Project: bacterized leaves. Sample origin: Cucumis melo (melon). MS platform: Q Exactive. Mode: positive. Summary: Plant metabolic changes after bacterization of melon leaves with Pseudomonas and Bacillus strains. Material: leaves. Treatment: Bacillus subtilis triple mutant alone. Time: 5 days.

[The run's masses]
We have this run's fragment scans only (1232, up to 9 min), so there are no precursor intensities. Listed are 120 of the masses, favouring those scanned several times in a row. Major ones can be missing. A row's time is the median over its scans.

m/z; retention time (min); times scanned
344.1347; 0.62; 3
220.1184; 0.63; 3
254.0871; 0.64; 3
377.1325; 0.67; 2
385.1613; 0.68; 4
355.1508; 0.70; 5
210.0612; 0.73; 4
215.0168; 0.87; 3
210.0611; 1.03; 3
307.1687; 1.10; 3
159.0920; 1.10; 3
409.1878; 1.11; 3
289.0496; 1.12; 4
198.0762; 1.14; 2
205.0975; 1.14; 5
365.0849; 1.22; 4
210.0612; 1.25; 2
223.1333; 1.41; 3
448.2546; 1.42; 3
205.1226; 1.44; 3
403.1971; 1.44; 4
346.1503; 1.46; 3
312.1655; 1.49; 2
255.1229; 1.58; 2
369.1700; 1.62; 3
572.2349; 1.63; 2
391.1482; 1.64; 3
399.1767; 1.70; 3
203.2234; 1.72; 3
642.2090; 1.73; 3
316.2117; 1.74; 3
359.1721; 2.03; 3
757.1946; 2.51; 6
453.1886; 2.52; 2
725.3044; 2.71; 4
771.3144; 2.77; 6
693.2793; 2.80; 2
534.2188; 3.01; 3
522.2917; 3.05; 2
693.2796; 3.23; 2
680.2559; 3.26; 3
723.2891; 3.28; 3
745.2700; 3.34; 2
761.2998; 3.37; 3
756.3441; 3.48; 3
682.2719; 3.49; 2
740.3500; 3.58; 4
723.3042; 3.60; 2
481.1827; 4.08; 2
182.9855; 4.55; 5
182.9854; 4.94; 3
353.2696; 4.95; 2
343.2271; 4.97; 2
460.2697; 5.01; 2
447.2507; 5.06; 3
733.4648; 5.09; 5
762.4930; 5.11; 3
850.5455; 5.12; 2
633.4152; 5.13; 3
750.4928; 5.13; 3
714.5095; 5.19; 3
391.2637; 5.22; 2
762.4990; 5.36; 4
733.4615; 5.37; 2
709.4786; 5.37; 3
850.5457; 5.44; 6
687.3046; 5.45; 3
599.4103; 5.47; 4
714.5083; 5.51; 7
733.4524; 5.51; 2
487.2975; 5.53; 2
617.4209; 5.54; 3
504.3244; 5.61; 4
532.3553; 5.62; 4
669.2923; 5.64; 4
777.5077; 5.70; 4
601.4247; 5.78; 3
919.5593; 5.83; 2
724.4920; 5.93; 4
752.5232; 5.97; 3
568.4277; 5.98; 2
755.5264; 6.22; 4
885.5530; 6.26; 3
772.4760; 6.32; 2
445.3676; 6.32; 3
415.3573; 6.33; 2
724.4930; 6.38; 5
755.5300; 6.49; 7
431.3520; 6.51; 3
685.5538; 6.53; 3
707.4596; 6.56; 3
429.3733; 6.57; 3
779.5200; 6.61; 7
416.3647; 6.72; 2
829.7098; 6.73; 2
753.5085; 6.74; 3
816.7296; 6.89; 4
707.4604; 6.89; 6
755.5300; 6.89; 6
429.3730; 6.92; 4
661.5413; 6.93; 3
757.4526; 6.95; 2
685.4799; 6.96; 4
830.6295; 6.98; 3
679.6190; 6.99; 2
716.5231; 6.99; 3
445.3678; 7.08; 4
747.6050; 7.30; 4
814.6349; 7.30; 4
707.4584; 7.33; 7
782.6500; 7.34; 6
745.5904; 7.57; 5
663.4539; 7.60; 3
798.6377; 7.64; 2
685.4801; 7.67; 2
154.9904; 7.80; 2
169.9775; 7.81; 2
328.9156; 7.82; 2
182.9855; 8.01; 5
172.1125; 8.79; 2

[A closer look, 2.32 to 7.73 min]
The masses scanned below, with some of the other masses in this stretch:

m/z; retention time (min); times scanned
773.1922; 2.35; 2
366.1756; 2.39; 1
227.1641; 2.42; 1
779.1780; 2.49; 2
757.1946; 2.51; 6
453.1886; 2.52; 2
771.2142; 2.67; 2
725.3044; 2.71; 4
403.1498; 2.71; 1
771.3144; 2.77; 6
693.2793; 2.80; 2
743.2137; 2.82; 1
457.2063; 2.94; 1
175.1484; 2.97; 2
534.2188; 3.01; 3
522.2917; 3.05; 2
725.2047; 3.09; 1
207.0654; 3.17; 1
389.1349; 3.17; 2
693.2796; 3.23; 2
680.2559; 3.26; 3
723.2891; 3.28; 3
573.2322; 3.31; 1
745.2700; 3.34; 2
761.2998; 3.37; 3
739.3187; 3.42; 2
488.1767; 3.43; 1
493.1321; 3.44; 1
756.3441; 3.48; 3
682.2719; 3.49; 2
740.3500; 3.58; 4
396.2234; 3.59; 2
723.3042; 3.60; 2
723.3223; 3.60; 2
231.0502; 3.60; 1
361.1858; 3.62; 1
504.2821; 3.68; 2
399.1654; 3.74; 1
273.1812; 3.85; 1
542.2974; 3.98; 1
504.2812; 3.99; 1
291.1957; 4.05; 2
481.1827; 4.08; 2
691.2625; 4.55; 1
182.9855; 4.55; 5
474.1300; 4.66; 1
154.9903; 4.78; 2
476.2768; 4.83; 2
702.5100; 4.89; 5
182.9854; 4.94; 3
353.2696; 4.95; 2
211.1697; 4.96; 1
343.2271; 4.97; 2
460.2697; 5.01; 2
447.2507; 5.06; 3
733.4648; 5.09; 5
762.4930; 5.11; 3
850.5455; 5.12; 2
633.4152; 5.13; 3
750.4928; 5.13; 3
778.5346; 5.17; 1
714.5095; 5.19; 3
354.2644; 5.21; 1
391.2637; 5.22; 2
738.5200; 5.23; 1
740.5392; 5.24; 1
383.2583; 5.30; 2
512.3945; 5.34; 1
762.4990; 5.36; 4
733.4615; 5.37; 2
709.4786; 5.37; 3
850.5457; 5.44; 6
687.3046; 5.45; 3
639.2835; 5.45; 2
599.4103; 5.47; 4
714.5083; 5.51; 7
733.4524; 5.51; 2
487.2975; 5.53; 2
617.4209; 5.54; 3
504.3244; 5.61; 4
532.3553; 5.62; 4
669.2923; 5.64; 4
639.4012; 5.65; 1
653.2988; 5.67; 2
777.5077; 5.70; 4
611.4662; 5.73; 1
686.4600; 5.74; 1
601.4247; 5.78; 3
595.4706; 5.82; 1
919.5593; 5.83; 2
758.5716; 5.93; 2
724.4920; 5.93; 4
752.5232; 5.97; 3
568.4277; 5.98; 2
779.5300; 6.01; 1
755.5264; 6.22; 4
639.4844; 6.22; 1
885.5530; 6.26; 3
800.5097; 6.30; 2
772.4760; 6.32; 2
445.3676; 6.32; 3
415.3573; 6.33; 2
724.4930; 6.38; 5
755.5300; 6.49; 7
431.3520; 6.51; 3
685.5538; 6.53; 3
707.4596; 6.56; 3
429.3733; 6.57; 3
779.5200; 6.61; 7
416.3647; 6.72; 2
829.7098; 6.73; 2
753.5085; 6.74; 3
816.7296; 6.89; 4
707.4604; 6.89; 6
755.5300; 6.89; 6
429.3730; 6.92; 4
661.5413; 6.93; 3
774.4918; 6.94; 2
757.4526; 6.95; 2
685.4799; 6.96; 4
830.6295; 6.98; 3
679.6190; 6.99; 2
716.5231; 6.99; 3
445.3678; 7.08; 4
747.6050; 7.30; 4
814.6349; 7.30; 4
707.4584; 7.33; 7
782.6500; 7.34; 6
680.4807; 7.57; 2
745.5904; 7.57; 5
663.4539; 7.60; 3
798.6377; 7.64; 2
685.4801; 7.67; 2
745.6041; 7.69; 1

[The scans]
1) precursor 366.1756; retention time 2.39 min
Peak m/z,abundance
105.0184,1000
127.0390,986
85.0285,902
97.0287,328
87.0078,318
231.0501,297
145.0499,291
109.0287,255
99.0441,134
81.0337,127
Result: Ion C15H28NO9+, likely [M+NH4]+ of C15H24O9; structure open.
Peak assignments: 145.0499: C6H9O4+ | 127.0390: C6H7O3+ | 109.0287: C6H5O2+ | 105.0184: C3H5O4+ | 99.0441: C5H7O2+ | 97.0287: C5H5O2+ | 87.0078: C3H3O3+ | 85.0285: C4H5O2+ | 81.0337: C5H5O+
Chance of each structure for C15H24O9 [M+NH4]+: 0.43 CCC=CCCOC1OC(COC(=O)CC(=O)O)C(O)C(O)C1O | 0.57 none of these

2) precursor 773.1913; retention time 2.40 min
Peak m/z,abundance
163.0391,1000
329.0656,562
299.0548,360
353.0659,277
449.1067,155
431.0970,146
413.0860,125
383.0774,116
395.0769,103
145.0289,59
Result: Ion C36H37O19+, likely [M+H]+ of C36H36O19; structure open. Class: Flavonoids.
Peak assignments: 449.1067: C21H21O11+ | 431.0970: C21H19O10+ | 413.0860: C21H17O9+ | 395.0769: C21H15O8+ | 383.0774: C20H15O8+ | 353.0659: C19H13O7+ | 329.0656: C17H13O7+ | 299.0548: C16H11O6+ | 163.0391: C9H7O3+ | 145.0289: C9H5O2+
Chance of each structure for C36H36O19 [M+H]+: 0.14 O=C(C=Cc1ccc(O)c(O)c1)OCC1OC(OC2C(c3c(O)cc4oc(-c5ccc(O)c(O)c5)cc(=O)c4c3O)OC(CO)C(O)C2O)C(O)C(O)C1O (in silico) | 0.06 O=C(C=Cc1ccc(O)c(O)c1)OCC1OC(Oc2cc3oc(-c4ccc(O)c(O)c4)cc(=O)c3c(O)c2C2OC(CO)C(O)C(O)C2O)C(O)C(O)C1O (in silico) | 0.80 none of these

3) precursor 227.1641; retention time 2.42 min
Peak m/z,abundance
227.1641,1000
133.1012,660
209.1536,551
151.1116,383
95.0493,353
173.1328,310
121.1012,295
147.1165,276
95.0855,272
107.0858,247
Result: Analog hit: Walleminone | C=C1CC(O)C(O)C(C)C(=O)CC2C1CC2(C)C | [M+H]+ | delta -26.0157 | -C2H2. Formula C13H22O3, [M+H]+. Treat the relationship as a lead only.
Peak assignments: 227.1641: C13H23O3+ precursor | 209.1536: C13H21O2+ | 151.1116: C10H15O+ | 147.1165: C11H15+ | 133.1012: C10H13+ | 121.1012: C9H13+ | 107.0858: C8H11+ | 95.0855: C7H11+ | 95.0493: C6H7O+

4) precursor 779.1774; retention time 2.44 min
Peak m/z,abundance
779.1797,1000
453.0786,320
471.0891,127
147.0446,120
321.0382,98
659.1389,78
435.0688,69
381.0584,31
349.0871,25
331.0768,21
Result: [M+Na]+ of C36H36O18: Isoorientin 2''-[p-coumaroyl-(->6)-glucoside], O=C(C=Cc1ccc(O)cc1)OCC1OC(OC2C(c3c(O)cc4oc(-c5ccc(O)c(O)c5)cc(=O)c4c3O)OC(CO)C(O)C2O)C(O)C(O)C1O, or an isomer much like it.
Peak assignments: 779.1797: C36H36NaO18+ precursor | 471.0891: C21H20NaO11+ | 453.0786: C21H18NaO10+ | 435.0688: C21H16NaO9+ | 381.0584: C18H14NaO8+ | 349.0871: C24H13O3+ | 147.0446: C9H7O2+
Chance of each structure for C36H36O18 [M+Na]+: 0.25 Isoorientin 2''-[p-coumaroyl-(->6)-glucoside], O=C(C=Cc1ccc(O)cc1)OCC1OC(OC2C(c3c(O)cc4oc(-c5ccc(O)c(O)c5)cc(=O)c4c3O)OC(CO)C(O)C2O)C(O)C(O)C1O | 0.75 none of these

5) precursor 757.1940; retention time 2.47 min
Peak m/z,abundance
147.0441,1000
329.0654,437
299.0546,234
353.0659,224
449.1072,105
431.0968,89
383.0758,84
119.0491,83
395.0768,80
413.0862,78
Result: Elutes with scan 4, and the two masses fit one molecule, C36H36O18, as [M+Na]+ there and [M+H]+ here. [M+H]+ of C36H36O18: Isoorientin 2''-[p-coumaroyl-(->6)-glucoside], O=C(C=Cc1ccc(O)cc1)OCC1OC(OC2C(c3c(O)cc4oc(-c5ccc(O)c(O)c5)cc(=O)c4c3O)OC(CO)C(O)C2O)C(O)C(O)C1O, or an isomer much like it.
Peak assignments: 449.1072: C21H21O11+ | 431.0968: C21H19O10+ | 413.0862: C21H17O9+ | 395.0768: C21H15O8+ | 383.0758: C20H15O8+ | 353.0659: C19H13O7+ | 329.0654: C17H13O7+ | 299.0546: C16H11O6+ | 147.0441: C9H7O2+ | 119.0491: C8H7O+
Chance of each structure for C36H36O18 [M+H]+: 0.10 Isoorientin 2''-[p-coumaroyl-(->6)-glucoside], O=C(C=Cc1ccc(O)cc1)OCC1OC(OC2C(c3c(O)cc4oc(-c5ccc(O)c(O)c5)cc(=O)c4c3O)OC(CO)C(O)C2O)C(O)C(O)C1O | 0.07 O=C(C=Cc1ccc(O)cc1)OCC1OC(Oc2cc3oc(-c4ccc(O)c(O)c4)cc(=O)c3c(O)c2C2OC(CO)C(O)C(O)C2O)C(O)C(O)C1O (in silico) | 0.83 none of these

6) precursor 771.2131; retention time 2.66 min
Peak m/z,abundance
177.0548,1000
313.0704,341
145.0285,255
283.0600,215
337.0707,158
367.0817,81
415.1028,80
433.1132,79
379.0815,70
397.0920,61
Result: Composition C37H39O18+; not identified further.
Peak assignments: 433.1132: C21H21O10+ | 415.1028: C21H19O9+ | 397.0920: C21H17O8+ | 379.0815: C21H15O7+ | 367.0817: C20H15O7+ | 337.0707: C19H13O6+ | 313.0704: C17H13O6+ | 283.0600: C16H11O5+ | 177.0548: C10H9O3+ | 145.0285: C9H5O2+

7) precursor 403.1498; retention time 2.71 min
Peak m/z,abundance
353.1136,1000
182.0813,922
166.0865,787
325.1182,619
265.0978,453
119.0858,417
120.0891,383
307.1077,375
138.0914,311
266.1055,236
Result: Best ion formula, uncertain: C20H23N2O7+. This ion alone may not settle the call.
Peak assignments: 353.1136: C19H17N2O5+ | 325.1182: C18H17N2O4+ | 307.1077: C18H15N2O3+ | 266.1055: C16H14N2O2+• | 265.0978: C16H13N2O2+ | 182.0813: C9H12NO3+ | 166.0865: C9H12NO2+ | 138.0914: C8H12NO+ | 119.0858: C9H11+

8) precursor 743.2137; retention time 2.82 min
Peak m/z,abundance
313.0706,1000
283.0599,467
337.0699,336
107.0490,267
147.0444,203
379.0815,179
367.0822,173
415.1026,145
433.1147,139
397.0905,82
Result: Ion C36H39O17+, likely [M+H]+ of C36H38O17; structure open. Class: Flavonoids.
Peak assignments: 433.1147: C21H21O10+ | 415.1026: C21H19O9+ | 397.0905: C21H17O8+ | 379.0815: C21H15O7+ | 367.0822: C20H15O7+ | 337.0699: C19H13O6+ | 313.0706: C17H13O6+ | 283.0599: C16H11O5+ | 147.0444: C9H7O2+ | 107.0490: C7H7O+

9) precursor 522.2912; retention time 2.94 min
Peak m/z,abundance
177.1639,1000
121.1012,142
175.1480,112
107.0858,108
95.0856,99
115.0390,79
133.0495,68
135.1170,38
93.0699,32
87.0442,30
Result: Ion C24H44NO11+, likely [M+NH4]+ of C24H40O11; structure open.
Peak assignments: 177.1639: C13H21+ | 175.1480: C13H19+ | 133.0495: C5H9O4+ | 121.1012: C9H13+ | 115.0390: C5H7O3+ | 107.0858: C8H11+ | 95.0856: C7H11+

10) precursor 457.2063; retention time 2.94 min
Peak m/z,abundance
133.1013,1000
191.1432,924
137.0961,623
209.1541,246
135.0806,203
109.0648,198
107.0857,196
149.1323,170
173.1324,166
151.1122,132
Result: Composition C22H33O10+; not identified further.
Peak assignments: 209.1541: C13H21O2+ | 191.1432: C13H19O+ | 173.1324: C13H17+ | 151.1122: C10H15O+ | 149.1323: C11H17+ | 137.0961: C9H13O+ | 135.0806: C9H11O+ | 133.1013: C10H13+ | 109.0648: C7H9O+ | 107.0857: C8H11+

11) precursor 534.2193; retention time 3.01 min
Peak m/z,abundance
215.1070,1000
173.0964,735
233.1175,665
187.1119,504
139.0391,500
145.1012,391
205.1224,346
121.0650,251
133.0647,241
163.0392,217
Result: Ion C23H36NO13+, likely [M+NH4]+ of C23H32O13; structure open.
Peak assignments: 233.1175: C14H17O3+ | 215.1070: C14H15O2+ | 205.1224: C13H17O2+ | 187.1119: C13H15O+ | 173.0964: C12H13O+ | 163.0392: C9H7O3+ | 145.1012: C11H13+ | 139.0391: C7H7O3+ | 133.0647: C9H9O+ | 121.0650: C8H9O+

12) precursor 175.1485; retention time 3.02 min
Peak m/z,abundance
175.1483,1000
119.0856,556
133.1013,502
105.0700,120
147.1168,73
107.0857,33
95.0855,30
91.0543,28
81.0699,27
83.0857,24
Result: Composition C13H19+; not identified further.
Peak assignments: 175.1483: C13H19+ precursor | 147.1168: C11H15+ | 133.1013: C10H13+ | 119.0856: C9H11+ | 107.0857: C8H11+ | 105.0700: C8H9+ | 95.0855: C7H11+ | 91.0543: C7H7+ | 83.0857: C6H11+ | 81.0699: C6H9+

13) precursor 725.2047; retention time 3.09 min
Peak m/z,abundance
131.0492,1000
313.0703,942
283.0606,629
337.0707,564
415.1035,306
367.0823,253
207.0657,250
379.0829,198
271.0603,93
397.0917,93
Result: Ion C36H37O16+, likely [M+H]+ of C36H36O16; structure open.
Peak assignments: 415.1035: C21H19O9+ | 397.0917: C21H17O8+ | 379.0829: C21H15O7+ | 367.0823: C20H15O7+ | 337.0707: C19H13O6+ | 313.0703: C17H13O6+ | 283.0606: C16H11O5+ | 271.0603: C15H11O5+ | 207.0657: C11H11O4+ | 131.0492: C9H7O+
Chance of each structure for C36H36O16 [M+H]+: 0.09 O=C(C=Cc1ccccc1)OCC1OC(OC2C(c3c(O)cc4oc(-c5ccc(O)cc5)cc(=O)c4c3O)OC(CO)C(O)C2O)C(O)C(O)C1O (in silico) | 0.07 O=C(C=Cc1ccccc1)OCC1OC(Oc2cc3oc(-c4ccc(O)cc4)cc(=O)c3c(O)c2C2OC(CO)C(O)C(O)C2O)C(O)C(O)C1O (in silico) | 0.84 none of these

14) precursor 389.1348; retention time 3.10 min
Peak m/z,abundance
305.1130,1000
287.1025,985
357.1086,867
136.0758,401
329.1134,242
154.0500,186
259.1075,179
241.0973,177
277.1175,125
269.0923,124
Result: Ion C19H21N2O7+, likely [M+H]+ of C19H20N2O7; structure open.
Peak assignments: 357.1086: C18H17N2O6+ | 329.1134: C17H17N2O5+ | 305.1130: C15H17N2O5+ | 287.1025: C15H15N2O4+ | 277.1175: C14H17N2O4+ | 269.0923: C15H13N2O3+ | 259.1075: C14H15N2O3+ | 241.0973: C14H13N2O2+ | 154.0500: C7H8NO3+ | 136.0758: C8H10NO+

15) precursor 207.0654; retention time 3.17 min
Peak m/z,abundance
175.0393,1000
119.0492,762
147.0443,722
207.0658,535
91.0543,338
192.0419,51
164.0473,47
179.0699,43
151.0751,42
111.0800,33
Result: Level 2: Sinapic acid | C11H12O5 | [M+H-H2O]+ | COc1cc(C=CC(=O)O)cc(OC)c1O.
Peak assignments: 207.0658: C11H11O4+ precursor | 179.0699: C10H11O3+ | 175.0393: C10H7O3+ | 147.0443: C9H7O2+ coumaroyl acylium | 119.0492: C8H7O+ | 91.0543: C7H7+ benzyl/tropylium

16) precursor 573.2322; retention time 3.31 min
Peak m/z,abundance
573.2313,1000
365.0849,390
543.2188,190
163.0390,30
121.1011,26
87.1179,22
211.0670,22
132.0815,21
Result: Ion C28H38NaO11+, likely [M+Na]+ of C28H38O11; structure open.
Peak assignments: 573.2313: C28H38NaO11+ precursor | 543.2188: C27H36NaO10+ | 163.0390: C9H7O3+ | 121.1011: C9H13+ | 87.1179: C6H15+
Chance of each structure for C28H38O11 [M+Na]+: 0.38 CC(C=CC1(O)C(C)CC(=O)CC1(C)C)OC1OC(COC(=O)C=Cc2ccc(O)c(O)c2)C(O)C(O)C1O | 0.62 none of these

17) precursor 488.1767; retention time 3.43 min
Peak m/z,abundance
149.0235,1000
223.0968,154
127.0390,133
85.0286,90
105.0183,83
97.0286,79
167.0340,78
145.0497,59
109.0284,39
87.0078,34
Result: Ion C21H30NO12+, likely [M+NH4]+ of C21H26O12; structure open.
Peak assignments: 223.0968: C12H15O4+ | 167.0340: C8H7O4+ | 149.0235: C8H5O3+ | 145.0497: C6H9O4+ | 127.0390: C6H7O3+ | 105.0183: C3H5O4+ | 97.0286: C5H5O2+ | 85.0286: C4H5O2+
Chance of each structure for C21H26O12 [M+NH4]+: 0.17 CCCCOC(=O)c1ccccc1C(=O)OC1OC(COC(=O)CC(=O)O)C(O)C(O)C1O (in silico) | 0.83 none of these

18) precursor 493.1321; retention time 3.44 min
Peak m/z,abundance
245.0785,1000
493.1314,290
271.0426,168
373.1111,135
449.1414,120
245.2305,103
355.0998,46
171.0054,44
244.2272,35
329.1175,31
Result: Elutes with scan 17, and the two masses fit one molecule, C21H26O12, as [M+NH4]+ there and [M+Na]+ here. So this ion is probably C21H26NaO12+.
Peak assignments: 493.1314: C21H26NaO12+ precursor | 449.1414: C20H26NaO10+ | 355.0998: C14H20NaO9+ | 271.0426: C9H12NaO8+ | 245.0785: C12H14NaO4+
Chance of each structure for C21H26O12 [M+Na]+: 0.14 CCCCOC(=O)c1ccccc1C(=O)OC1OC(COC(=O)CC(=O)O)C(O)C(O)C1O (in silico) | 0.86 none of these

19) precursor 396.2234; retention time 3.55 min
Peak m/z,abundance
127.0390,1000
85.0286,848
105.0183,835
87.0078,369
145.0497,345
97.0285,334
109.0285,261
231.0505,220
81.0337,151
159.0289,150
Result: Ion C17H34NO9+, likely [M+NH4]+ of C17H30O9; structure open. Class: Fatty Acyls.
Peak assignments: 159.0289: C6H7O5+ | 145.0497: C6H9O4+ | 127.0390: C6H7O3+ | 109.0285: C6H5O2+ | 105.0183: C3H5O4+ | 97.0285: C5H5O2+ | 87.0078: C3H3O3+ | 85.0286: C4H5O2+ | 81.0337: C5H5O+
Chance of each structure for C17H30O9 [M+NH4]+: 0.17 CCCCCCCCOC1OC(COC(=O)CC(=O)O)C(O)C(O)C1O (in silico) | 0.83 none of these

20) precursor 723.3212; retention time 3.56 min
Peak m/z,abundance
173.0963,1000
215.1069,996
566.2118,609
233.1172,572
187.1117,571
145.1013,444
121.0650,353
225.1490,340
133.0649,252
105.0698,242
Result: Best formula C28H51NO17S as [M+NH4]+; not identified further.
Peak assignments: 566.2118: C20H40NO15S+ | 233.1172: C14H17O3+ | 225.1490: C13H21O3+ | 215.1069: C14H15O2+ | 187.1117: C13H15O+ | 173.0963: C12H13O+ | 145.1013: C11H13+ | 133.0649: C9H9O+ | 121.0650: C8H9O+ | 105.0698: C8H9+

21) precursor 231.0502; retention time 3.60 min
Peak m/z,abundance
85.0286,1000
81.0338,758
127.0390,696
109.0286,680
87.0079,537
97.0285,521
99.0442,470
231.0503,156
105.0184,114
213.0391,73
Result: Composition C9H11O7+; not identified further.
Peak assignments: 231.0503: C9H11O7+ precursor | 213.0391: C9H9O6+ | 127.0390: C6H7O3+ | 109.0286: C6H5O2+ | 105.0184: C3H5O4+ | 99.0442: C5H7O2+ | 97.0285: C5H5O2+ | 87.0079: C3H3O3+ | 85.0286: C4H5O2+ | 81.0338: C5H5O+

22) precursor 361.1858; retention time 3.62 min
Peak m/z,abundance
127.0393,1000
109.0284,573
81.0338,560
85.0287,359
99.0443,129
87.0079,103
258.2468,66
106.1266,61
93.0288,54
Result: Appears at about the same time as scan 19, and the two masses fit one molecule, C17H30O9, as [M+NH4]+ there and [M+H-H2O]+ here. So this ion is probably C17H29O8+.
Peak assignments: 127.0393: C6H7O3+ | 109.0284: C6H5O2+ | 99.0443: C5H7O2+ | 87.0079: C3H3O3+ | 85.0287: C4H5O2+ | 81.0338: C5H5O+

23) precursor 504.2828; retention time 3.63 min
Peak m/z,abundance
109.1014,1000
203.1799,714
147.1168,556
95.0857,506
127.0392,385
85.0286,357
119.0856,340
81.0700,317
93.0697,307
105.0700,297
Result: Ion C24H42NO10+, likely [M+NH4]+ of C24H38O10; structure open.
Peak assignments: 203.1799: C15H23+ | 147.1168: C11H15+ | 127.0392: C6H7O3+ | 119.0856: C9H11+ | 109.1014: C8H13+ | 105.0700: C8H9+ | 95.0857: C7H11+ | 93.0697: C7H9+ | 85.0286: C4H5O2+ | 81.0700: C6H9+

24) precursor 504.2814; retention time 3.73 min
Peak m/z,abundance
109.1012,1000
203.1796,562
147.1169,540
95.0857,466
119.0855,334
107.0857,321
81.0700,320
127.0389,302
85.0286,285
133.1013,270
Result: Ion C24H42NO10+, likely [M+NH4]+ of C24H38O10; structure open. Class: Prenol lipids.
Peak assignments: 203.1796: C15H23+ | 147.1169: C11H15+ | 133.1013: C10H13+ | 127.0389: C6H7O3+ | 119.0855: C9H11+ | 109.1012: C8H13+ | 107.0857: C8H11+ | 95.0857: C7H11+ | 85.0286: C4H5O2+ | 81.0700: C6H9+

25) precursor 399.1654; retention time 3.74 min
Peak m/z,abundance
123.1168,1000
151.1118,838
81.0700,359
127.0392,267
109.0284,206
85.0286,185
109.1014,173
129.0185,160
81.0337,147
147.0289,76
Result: Composition C19H27O9+; not identified further.
Peak assignments: 151.1118: C10H15O+ | 147.0289: C5H7O5+ | 129.0185: C5H5O4+ | 127.0392: C6H7O3+ | 123.1168: C9H15+ | 109.1014: C8H13+ | 109.0284: C6H5O2+ | 85.0286: C4H5O2+ | 81.0700: C6H9+ | 81.0337: C5H5O+

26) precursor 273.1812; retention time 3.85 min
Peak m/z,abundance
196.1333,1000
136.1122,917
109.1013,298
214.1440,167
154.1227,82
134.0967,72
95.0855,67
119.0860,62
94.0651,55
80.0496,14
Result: Ion C13H25N2O4+, likely [M+NH4]+ of C13H21NO4; structure open.
Peak assignments: 214.1440: C11H20NO3+ | 196.1333: C11H18NO2+ | 154.1227: C9H16NO+ | 136.1122: C9H14N+ | 134.0967: C9H12N+ | 119.0860: C9H11+ | 109.1013: C8H13+ | 95.0855: C7H11+ | 94.0651: C6H8N+

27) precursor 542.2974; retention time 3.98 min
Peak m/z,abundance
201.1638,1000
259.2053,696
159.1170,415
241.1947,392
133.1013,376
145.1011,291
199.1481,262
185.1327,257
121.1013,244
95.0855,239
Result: Ion C27H44NO10+, likely [M+NH4]+ of C27H40O10; structure open.
Peak assignments: 259.2053: C18H27O+ | 241.1947: C18H25+ | 201.1638: C15H21+ | 199.1481: C15H19+ | 185.1327: C14H17+ | 159.1170: C12H15+ | 145.1011: C11H13+ | 133.1013: C10H13+ | 121.1013: C9H13+ | 95.0855: C7H11+

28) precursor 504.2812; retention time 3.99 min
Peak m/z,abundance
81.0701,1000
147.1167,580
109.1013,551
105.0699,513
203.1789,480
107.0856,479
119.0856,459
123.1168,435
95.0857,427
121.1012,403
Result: Ion C24H42NO10+, likely [M+NH4]+ of C24H38O10; structure open.
Peak assignments: 203.1789: C15H23+ | 147.1167: C11H15+ | 123.1168: C9H15+ | 121.1012: C9H13+ | 119.0856: C9H11+ | 109.1013: C8H13+ | 107.0856: C8H11+ | 105.0699: C8H9+ | 95.0857: C7H11+ | 81.0701: C6H9+

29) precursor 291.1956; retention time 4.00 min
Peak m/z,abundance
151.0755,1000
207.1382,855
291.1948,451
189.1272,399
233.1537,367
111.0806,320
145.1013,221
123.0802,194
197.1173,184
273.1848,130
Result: Composition C18H27O3+; not identified further.
Peak assignments: 291.1948: C18H27O3+ precursor | 273.1848: C18H25O2+ | 233.1537: C15H21O2+ | 207.1382: C13H19O2+ | 197.1173: C11H17O3+ | 189.1272: C13H17O+ | 151.0755: C9H11O2+ | 145.1013: C11H13+ | 123.0802: C8H11O+ | 111.0806: C7H11O+

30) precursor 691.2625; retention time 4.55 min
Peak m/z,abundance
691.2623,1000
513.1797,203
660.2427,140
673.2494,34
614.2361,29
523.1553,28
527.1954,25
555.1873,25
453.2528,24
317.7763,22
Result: Level 4: C32H39FN4O12 | [M+H]+.
Peak assignments: 691.2623: C32H40FN4O12+ precursor | 673.2494: C32H38FN4O11+ | 660.2427: C31H37FN4O11+• | 523.1553: C23H27N2O12+

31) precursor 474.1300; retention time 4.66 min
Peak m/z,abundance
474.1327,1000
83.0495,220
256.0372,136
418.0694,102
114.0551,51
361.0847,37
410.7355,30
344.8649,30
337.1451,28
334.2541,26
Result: Low-mass fragments fit 114.0551 C5H8NO2+, 83.0495 C5H7O+.

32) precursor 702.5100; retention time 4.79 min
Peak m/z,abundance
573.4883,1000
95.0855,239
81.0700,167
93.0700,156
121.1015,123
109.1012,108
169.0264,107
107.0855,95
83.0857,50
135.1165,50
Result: Composition C38H73NO8P+; not identified further.
Peak assignments: 573.4883: C37H65O4+ | 169.0264: C4H10O5P+ | 135.1165: C10H15+ | 121.1015: C9H13+ | 109.1012: C8H13+ | 107.0855: C8H11+ | 95.0855: C7H11+ | 93.0700: C7H9+ | 83.0857: C6H11+ | 81.0700: C6H9+

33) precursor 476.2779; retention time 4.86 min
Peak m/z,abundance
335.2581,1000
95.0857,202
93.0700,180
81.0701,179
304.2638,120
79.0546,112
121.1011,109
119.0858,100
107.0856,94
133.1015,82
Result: lysophosphatidylethanolamine; LPE 18:3; C23H42NO7P; [M+H]+.
Peak assignments: 335.2581: C21H35O3+ | 304.2638: C20H34NO+ | 133.1015: C10H13+ | 121.1011: C9H13+ | 119.0858: C9H11+ | 107.0856: C8H11+ | 95.0857: C7H11+ | 93.0700: C7H9+ | 81.0701: C6H9+ | 79.0546: C6H7+

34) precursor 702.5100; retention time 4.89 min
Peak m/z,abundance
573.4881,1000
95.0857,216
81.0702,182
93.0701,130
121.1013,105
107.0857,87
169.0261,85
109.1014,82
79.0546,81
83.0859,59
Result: Composition C38H73NO8P+; not identified further.
Peak assignments: 573.4881: C37H65O4+ | 169.0261: C4H10O5P+ | 121.1013: C9H13+ | 109.1014: C8H13+ | 107.0857: C8H11+ | 95.0857: C7H11+ | 93.0701: C7H9+ | 83.0859: C6H11+ | 81.0702: C6H9+ | 79.0546: C6H7+

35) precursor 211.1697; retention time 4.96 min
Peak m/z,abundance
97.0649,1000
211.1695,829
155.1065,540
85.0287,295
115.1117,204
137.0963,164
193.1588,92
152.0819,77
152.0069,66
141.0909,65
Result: Composition C13H23O2+; not identified further.
Peak assignments: 211.1695: C13H23O2+ precursor | 193.1588: C13H21O+ | 155.1065: C9H15O2+ | 141.0909: C8H13O2+ | 137.0963: C9H13O+ | 115.1117: C7H15O+ | 97.0649: C6H9O+ | 85.0287: C4H5O2+

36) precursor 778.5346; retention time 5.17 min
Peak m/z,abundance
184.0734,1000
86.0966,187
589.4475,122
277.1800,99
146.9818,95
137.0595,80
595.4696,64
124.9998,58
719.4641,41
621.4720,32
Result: Best ion formula, uncertain: C42H78NNaO8P+. This scan alone may not settle the call.
Peak assignments: 719.4641: C39H69NaO8P+ | 277.1800: C17H25O3+ | 146.9818: C2H5NaO4P+ | 137.0595: C8H9O2+ | 86.0966: C5H12N+

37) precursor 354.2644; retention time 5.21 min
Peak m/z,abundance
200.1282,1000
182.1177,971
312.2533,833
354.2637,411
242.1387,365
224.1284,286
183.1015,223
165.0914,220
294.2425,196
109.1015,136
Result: Composition C20H36NO4+; not identified further.
Peak assignments: 354.2637: C20H36NO4+ precursor | 312.2533: C18H34NO3+ | 294.2425: C18H32NO2+ | 242.1387: C12H20NO4+ | 224.1284: C12H18NO3+ | 200.1282: C10H18NO3+ | 183.1015: C10H15O3+ | 182.1177: C10H16NO2+ | 165.0914: C10H13O2+ | 109.1015: C8H13+

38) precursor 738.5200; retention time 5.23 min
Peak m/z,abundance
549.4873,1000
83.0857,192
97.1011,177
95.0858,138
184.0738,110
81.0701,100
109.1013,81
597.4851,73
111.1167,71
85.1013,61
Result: Low-mass fragments fit 111.1167 C8H15+, 109.1013 C8H13+, 97.1011 C7H13+, 95.0858 C7H11+, 85.1013 C6H13+, 83.0857 C6H11+, 81.0701 C6H9+.

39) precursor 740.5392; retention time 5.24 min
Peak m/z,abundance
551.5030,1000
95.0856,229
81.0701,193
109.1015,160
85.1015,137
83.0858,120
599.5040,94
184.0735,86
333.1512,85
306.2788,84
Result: Best ion formula, uncertain: C38H79NO10P+. This scan alone may not settle the call.
Peak assignments: 551.5030: C35H67O4+ | 306.2788: C20H36NO+ | 184.0735: C5H15NO4P+ | 109.1015: C8H13+ | 95.0856: C7H11+ | 85.1015: C6H13+ | 83.0858: C6H11+ | 81.0701: C6H9+

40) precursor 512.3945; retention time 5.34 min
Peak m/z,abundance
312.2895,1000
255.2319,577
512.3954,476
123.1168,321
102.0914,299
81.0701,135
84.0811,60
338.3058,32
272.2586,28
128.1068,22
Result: Best ion formula, uncertain: C29H54NO6+.
Peak assignments: 512.3954: C29H54NO6+ precursor | 312.2895: C19H38NO2+ | 255.2319: C16H31O2+ | 123.1168: C9H15+ | 102.0914: C5H12NO+ | 84.0811: C5H10N+ | 81.0701: C6H9+

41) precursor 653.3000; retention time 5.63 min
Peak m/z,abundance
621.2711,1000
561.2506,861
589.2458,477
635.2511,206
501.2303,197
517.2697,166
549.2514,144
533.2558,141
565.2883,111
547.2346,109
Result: Ion C37H41N4O7+, likely [M+H]+ of C37H40N4O7; structure open.
Peak assignments: 621.2711: C36H37N4O6+ | 589.2458: C35H33N4O5+ | 561.2506: C34H33N4O4+ | 549.2514: C33H33N4O4+ | 547.2346: C33H31N4O4+ | 517.2697: C31H37N2O5+
Chance of each structure for C37H40N4O7 [M+H]+: 0.20 C=Cc1c2[nH]c(c1C)C=C1N=C(C(=C(O)C(=O)OC)C3=NC(=CC4=NC(=C2)C(C)=C4CC)C(C)=C3C(=O)OC)C(CCC(=O)OC)C1C | 0.12 C=Cc1c(C)c2cc3nc(c4c5nc(cc6[nH]c(cc1[nH]2)c(C)c6CC)C(C)=C5C(=O)OC4(OC)C(=O)OC)C(CCC(=O)OC)C3C | 0.08 C=CC1=C(C)C2=NC1=Cc1[nH]c(c(CC)c1C)C=C1N=C(C(C(=O)OC)=C1C)C(C(=O)OC)=C1N=C(C2=CO)C(C)C1CCC(=O)OC | 0.08 C=CC1=C(C)C2=NC1=CC1=NC(=C(CC)C1=CO)C=C1N=C(C(CC(=O)OC)=C3NC(=C2)C(C)C3CCC(=O)OC)C(C(=O)OC)=C1C | 0.52 none of these

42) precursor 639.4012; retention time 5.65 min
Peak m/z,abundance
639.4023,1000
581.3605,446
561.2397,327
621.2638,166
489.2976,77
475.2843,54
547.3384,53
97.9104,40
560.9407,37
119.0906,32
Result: Ion C40H56NaO5+, likely [M+Na]+ of C40H56O5; structure open. This ion alone may not settle the call.
Peak assignments: 639.4023: C40H56NaO5+ precursor | 547.3384: C33H48NaO5+

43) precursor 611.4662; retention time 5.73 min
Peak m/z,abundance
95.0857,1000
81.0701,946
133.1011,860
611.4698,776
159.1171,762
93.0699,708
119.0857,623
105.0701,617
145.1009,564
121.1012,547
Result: Composition C39H63O5+; not identified further.
Peak assignments: 611.4698: C39H63O5+ precursor | 159.1171: C12H15+ | 145.1009: C11H13+ | 133.1011: C10H13+ | 121.1012: C9H13+ | 119.0857: C9H11+ | 105.0701: C8H9+ | 95.0857: C7H11+ | 93.0699: C7H9+ | 81.0701: C6H9+

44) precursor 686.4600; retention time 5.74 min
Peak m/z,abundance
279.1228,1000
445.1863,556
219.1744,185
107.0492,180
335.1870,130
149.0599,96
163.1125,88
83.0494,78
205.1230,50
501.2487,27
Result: Ion C40H64NO8+, likely [M+NH4]+ of C40H60O8; structure open.
Peak assignments: 445.1863: C24H29O8+ | 335.1870: C19H27O5+ | 279.1228: C15H19O5+ | 219.1744: C15H23O+ | 205.1230: C13H17O2+ | 163.1125: C11H15O+ | 149.0599: C9H9O2+ | 107.0492: C7H7O+ | 83.0494: C5H7O+
Chance of each structure for C40H60O8 [M+NH4]+: 0.19 CC(C)(C)c1cc(CCC(=O)OCC2(COC(=O)CCc3cc(C(C)(C)C)c(O)c(C(C)(C)C)c3)COCOC2)cc(C(C)(C)C)c1O (in silico) | 0.05 CC(COC=O)(COC(=O)CCc1cc(C(C)(C)C)c(O)c(C(C)(C)C)c1)COC(=O)CCc1cc(C(C)(C)C)c(O)c(C(C)(C)C)c1 | 0.76 none of these

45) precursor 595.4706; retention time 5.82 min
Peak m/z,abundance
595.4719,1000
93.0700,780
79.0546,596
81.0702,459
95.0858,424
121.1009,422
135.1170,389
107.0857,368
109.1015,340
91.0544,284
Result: Composition C39H63O4+; not identified further.
Peak assignments: 595.4719: C39H63O4+ precursor | 135.1170: C10H15+ | 121.1009: C9H13+ | 109.1015: C8H13+ | 107.0857: C8H11+ | 95.0858: C7H11+ | 93.0700: C7H9+ | 91.0544: C7H7+ | 81.0702: C6H9+ | 79.0546: C6H7+

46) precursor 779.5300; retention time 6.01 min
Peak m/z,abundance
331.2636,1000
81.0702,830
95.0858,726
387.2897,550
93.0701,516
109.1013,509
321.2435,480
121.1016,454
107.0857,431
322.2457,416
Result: Low-mass fragments fit 121.1016 C9H13+, 109.1013 C8H13+, 107.0857 C8H11+, 95.0858 C7H11+, 93.0701 C7H9+, 81.0702 C6H9+.

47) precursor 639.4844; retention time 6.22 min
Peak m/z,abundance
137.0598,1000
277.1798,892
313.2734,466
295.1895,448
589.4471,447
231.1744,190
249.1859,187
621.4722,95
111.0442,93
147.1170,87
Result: Composition C37H67O8+; not identified further. This ion alone may not settle the call.
Peak assignments: 621.4722: C37H65O7+ | 589.4471: C36H61O6+ | 313.2734: C19H37O3+ | 295.1895: C17H27O4+ | 277.1798: C17H25O3+ | 249.1859: C16H25O2+ | 231.1744: C16H23O+ | 147.1170: C11H15+ | 137.0598: C8H9O2+ | 111.0442: C6H7O2+

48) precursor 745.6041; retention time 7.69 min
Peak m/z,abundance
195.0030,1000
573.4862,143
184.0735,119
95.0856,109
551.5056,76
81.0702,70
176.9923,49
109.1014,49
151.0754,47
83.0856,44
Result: Low-mass fragments fit 95.0856 C7H11+, 81.0702 C6H9+.

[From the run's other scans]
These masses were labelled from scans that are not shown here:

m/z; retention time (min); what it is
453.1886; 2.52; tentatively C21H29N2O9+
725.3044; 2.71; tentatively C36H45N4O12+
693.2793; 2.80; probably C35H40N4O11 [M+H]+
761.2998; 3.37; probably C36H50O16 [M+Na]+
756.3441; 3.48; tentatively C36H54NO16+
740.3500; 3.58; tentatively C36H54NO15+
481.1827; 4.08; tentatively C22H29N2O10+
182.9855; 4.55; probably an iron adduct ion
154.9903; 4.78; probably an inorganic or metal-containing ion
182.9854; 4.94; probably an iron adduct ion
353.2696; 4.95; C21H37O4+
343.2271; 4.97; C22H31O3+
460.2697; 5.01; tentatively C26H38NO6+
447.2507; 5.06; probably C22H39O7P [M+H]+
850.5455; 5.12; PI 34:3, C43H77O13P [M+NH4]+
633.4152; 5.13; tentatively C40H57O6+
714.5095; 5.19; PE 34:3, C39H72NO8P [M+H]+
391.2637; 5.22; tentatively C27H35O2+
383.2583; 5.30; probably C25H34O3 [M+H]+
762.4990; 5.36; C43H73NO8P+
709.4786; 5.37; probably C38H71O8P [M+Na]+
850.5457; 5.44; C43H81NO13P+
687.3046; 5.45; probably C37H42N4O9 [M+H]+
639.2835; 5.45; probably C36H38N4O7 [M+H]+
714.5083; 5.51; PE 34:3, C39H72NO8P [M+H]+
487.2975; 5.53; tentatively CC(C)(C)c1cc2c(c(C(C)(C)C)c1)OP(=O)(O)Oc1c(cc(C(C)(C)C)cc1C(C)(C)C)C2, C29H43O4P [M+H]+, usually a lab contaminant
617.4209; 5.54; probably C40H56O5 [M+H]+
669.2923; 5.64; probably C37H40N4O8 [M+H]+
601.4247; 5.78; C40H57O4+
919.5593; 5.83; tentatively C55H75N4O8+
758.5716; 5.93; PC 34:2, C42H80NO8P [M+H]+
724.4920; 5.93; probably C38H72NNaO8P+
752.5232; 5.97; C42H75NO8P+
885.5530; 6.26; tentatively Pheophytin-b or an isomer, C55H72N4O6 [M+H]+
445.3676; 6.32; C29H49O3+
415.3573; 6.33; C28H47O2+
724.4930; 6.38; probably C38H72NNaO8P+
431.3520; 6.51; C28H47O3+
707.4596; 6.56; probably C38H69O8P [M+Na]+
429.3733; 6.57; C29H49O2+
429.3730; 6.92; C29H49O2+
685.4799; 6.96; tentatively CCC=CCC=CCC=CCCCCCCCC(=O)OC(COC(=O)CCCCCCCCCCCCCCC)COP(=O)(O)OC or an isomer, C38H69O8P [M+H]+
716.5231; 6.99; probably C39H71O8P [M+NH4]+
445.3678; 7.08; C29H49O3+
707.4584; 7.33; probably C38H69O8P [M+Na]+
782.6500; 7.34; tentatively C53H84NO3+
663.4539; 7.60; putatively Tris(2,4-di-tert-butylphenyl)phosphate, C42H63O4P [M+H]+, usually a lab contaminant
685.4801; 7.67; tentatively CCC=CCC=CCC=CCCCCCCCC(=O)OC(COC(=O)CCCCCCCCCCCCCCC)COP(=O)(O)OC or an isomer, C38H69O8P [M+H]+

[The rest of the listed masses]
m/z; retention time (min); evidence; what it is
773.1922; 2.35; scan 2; probably C36H36O19 [M+H]+
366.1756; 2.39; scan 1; probably C15H24O9 [M+NH4]+
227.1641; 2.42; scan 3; probably C13H22O3 [M+H]+
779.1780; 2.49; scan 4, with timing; probably [M+Na]+ of the molecule that gives 757.1946 (C36H36O18)
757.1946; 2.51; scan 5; Isoorientin 2''-[p-coumaroyl-(->6)-glucoside] or an isomer, C36H36O18 [M+H]+
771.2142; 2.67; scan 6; C37H39O18+
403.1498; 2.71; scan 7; tentatively C20H23N2O7+
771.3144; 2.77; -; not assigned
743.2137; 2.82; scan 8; probably C36H38O17 [M+H]+
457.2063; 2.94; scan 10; C22H33O10+
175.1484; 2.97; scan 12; C13H19+
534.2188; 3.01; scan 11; probably C23H32O13 [M+NH4]+
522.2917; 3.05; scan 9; probably C24H40O11 [M+NH4]+
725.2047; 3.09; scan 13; probably C36H36O16 [M+H]+
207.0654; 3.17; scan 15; putatively Sinapic acid, C11H12O5 [M+H-H2O]+
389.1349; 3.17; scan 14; probably C19H20N2O7 [M+H]+
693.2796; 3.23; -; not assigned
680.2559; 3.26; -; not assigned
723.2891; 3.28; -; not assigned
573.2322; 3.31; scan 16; probably C28H38O11 [M+Na]+
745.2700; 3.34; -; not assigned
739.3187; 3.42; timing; probably [M+H]+ of the molecule that gives 761.2998 (C36H50O16)
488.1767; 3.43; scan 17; probably C21H26O12 [M+NH4]+
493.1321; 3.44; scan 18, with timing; probably [M+Na]+ of the molecule that gives 488.1767 (C21H26O12)
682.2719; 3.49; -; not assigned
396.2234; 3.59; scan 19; probably C17H30O9 [M+NH4]+
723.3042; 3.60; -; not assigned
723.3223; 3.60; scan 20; probably C28H51NO17S [M+NH4]+
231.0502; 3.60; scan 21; C9H11O7+
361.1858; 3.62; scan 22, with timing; probably [M+H-H2O]+ of the molecule that gives 396.2234 (C17H30O9)
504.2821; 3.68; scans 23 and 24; probably C24H38O10 [M+NH4]+
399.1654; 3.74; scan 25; C19H27O9+
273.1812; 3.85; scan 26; probably C13H21NO4 [M+NH4]+
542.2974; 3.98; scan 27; probably C27H40O10 [M+NH4]+
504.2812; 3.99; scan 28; probably C24H38O10 [M+NH4]+
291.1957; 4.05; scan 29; C18H27O3+
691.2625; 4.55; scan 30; probably C32H39FN4O12 [M+H]+
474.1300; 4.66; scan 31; not assigned
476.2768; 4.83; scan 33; LPE 18:3, C23H42NO7P [M+H]+
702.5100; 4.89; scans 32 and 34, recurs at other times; C38H73NO8P+ (perhaps background, or a peak's tail)
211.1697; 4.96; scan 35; C13H23O2+
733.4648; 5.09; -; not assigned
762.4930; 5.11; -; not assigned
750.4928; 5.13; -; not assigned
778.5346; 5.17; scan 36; tentatively C42H78NNaO8P+
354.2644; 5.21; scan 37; C20H36NO4+
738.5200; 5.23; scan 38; not assigned
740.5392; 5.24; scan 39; tentatively C38H79NO10P+
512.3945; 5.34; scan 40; tentatively C29H54NO6+
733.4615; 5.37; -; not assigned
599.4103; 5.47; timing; probably [M+H-H2O]+ of the molecule that gives 617.4209 (C40H56O5)
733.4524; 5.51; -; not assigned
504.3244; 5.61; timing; probably [M+NH4]+ of the molecule that gives 487.2975 (C29H43O4P), usually a lab contaminant
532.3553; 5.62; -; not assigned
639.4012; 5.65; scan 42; probably C40H56O5 [M+Na]+
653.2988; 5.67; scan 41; probably C37H40N4O7 [M+H]+
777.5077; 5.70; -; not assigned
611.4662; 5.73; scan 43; C39H63O5+
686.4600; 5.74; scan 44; probably C40H60O8 [M+NH4]+
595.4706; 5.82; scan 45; C39H63O4+
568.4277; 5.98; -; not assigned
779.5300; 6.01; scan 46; not assigned
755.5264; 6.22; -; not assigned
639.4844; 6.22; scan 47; probably C37H67O8+
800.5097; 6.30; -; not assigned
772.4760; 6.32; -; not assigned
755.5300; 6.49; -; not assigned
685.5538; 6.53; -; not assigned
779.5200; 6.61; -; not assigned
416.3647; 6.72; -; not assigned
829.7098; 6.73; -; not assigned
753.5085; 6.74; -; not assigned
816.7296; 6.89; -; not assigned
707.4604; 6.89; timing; probably [M+Na]+ of the molecule that gives 685.4799 (C38H69O8P)
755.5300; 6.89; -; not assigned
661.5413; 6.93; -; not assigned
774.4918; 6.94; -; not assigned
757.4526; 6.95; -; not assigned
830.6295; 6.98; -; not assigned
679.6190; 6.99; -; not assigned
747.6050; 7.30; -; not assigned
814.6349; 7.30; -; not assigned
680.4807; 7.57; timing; probably [M+NH4]+ of the molecule that gives 663.4539 (putatively Tris(2,4-di-tert-butylphenyl)phosphate), usually a lab contaminant
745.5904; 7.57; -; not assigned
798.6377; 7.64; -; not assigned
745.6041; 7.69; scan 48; not assigned

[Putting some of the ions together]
- At 2.51 min, 2 masses probably come from one molecule, Isoorientin 2''-[p-coumaroyl-(->6)-glucoside] or an isomer (C36H36O18): 757.1946 [M+H]+ and 779.1780 [M+Na]+.
- At 3.37 min, 2 masses probably come from one molecule, C36H50O16: 761.2998 [M+Na]+ and 739.3187 [M+H]+.
- At 3.43 min, 2 masses probably come from one molecule, C21H26O12: 488.1767 [M+NH4]+ and 493.1321 [M+Na]+.
- At 3.59 min, 2 masses probably come from one molecule, C17H30O9: 396.2234 [M+NH4]+ and 361.1858 [M+H-H2O]+.
- At 5.53 min, 2 masses probably come from one molecule, tentatively CC(C)(C)c1cc2c(c(C(C)(C)C)c1)OP(=O)(O)Oc1c(cc(C(C)(C)C)cc1C(C)(C)C)C2 (C29H43O4P), usually a lab contaminant: 487.2975 [M+H]+ and 504.3244 [M+NH4]+.
- At 5.54 min, 2 masses probably come from one molecule, C40H56O5: 617.4209 [M+H]+ and 599.4103 [M+H-H2O]+.
- At 6.96 min, 2 masses probably come from one molecule, tentatively CCC=CCC=CCC=CCCCCCCCC(=O)OC(COC(=O)CCCCCCCCCCCCCCC)COP(=O)(O)OC or an isomer (C38H69O8P): 685.4799 [M+H]+ and 707.4604 [M+Na]+.
- At 7.60 min, 2 masses probably come from one molecule, putatively Tris(2,4-di-tert-butylphenyl)phosphate (C42H63O4P), usually a lab contaminant: 663.4539 [M+H]+ and 680.4807 [M+NH4]+.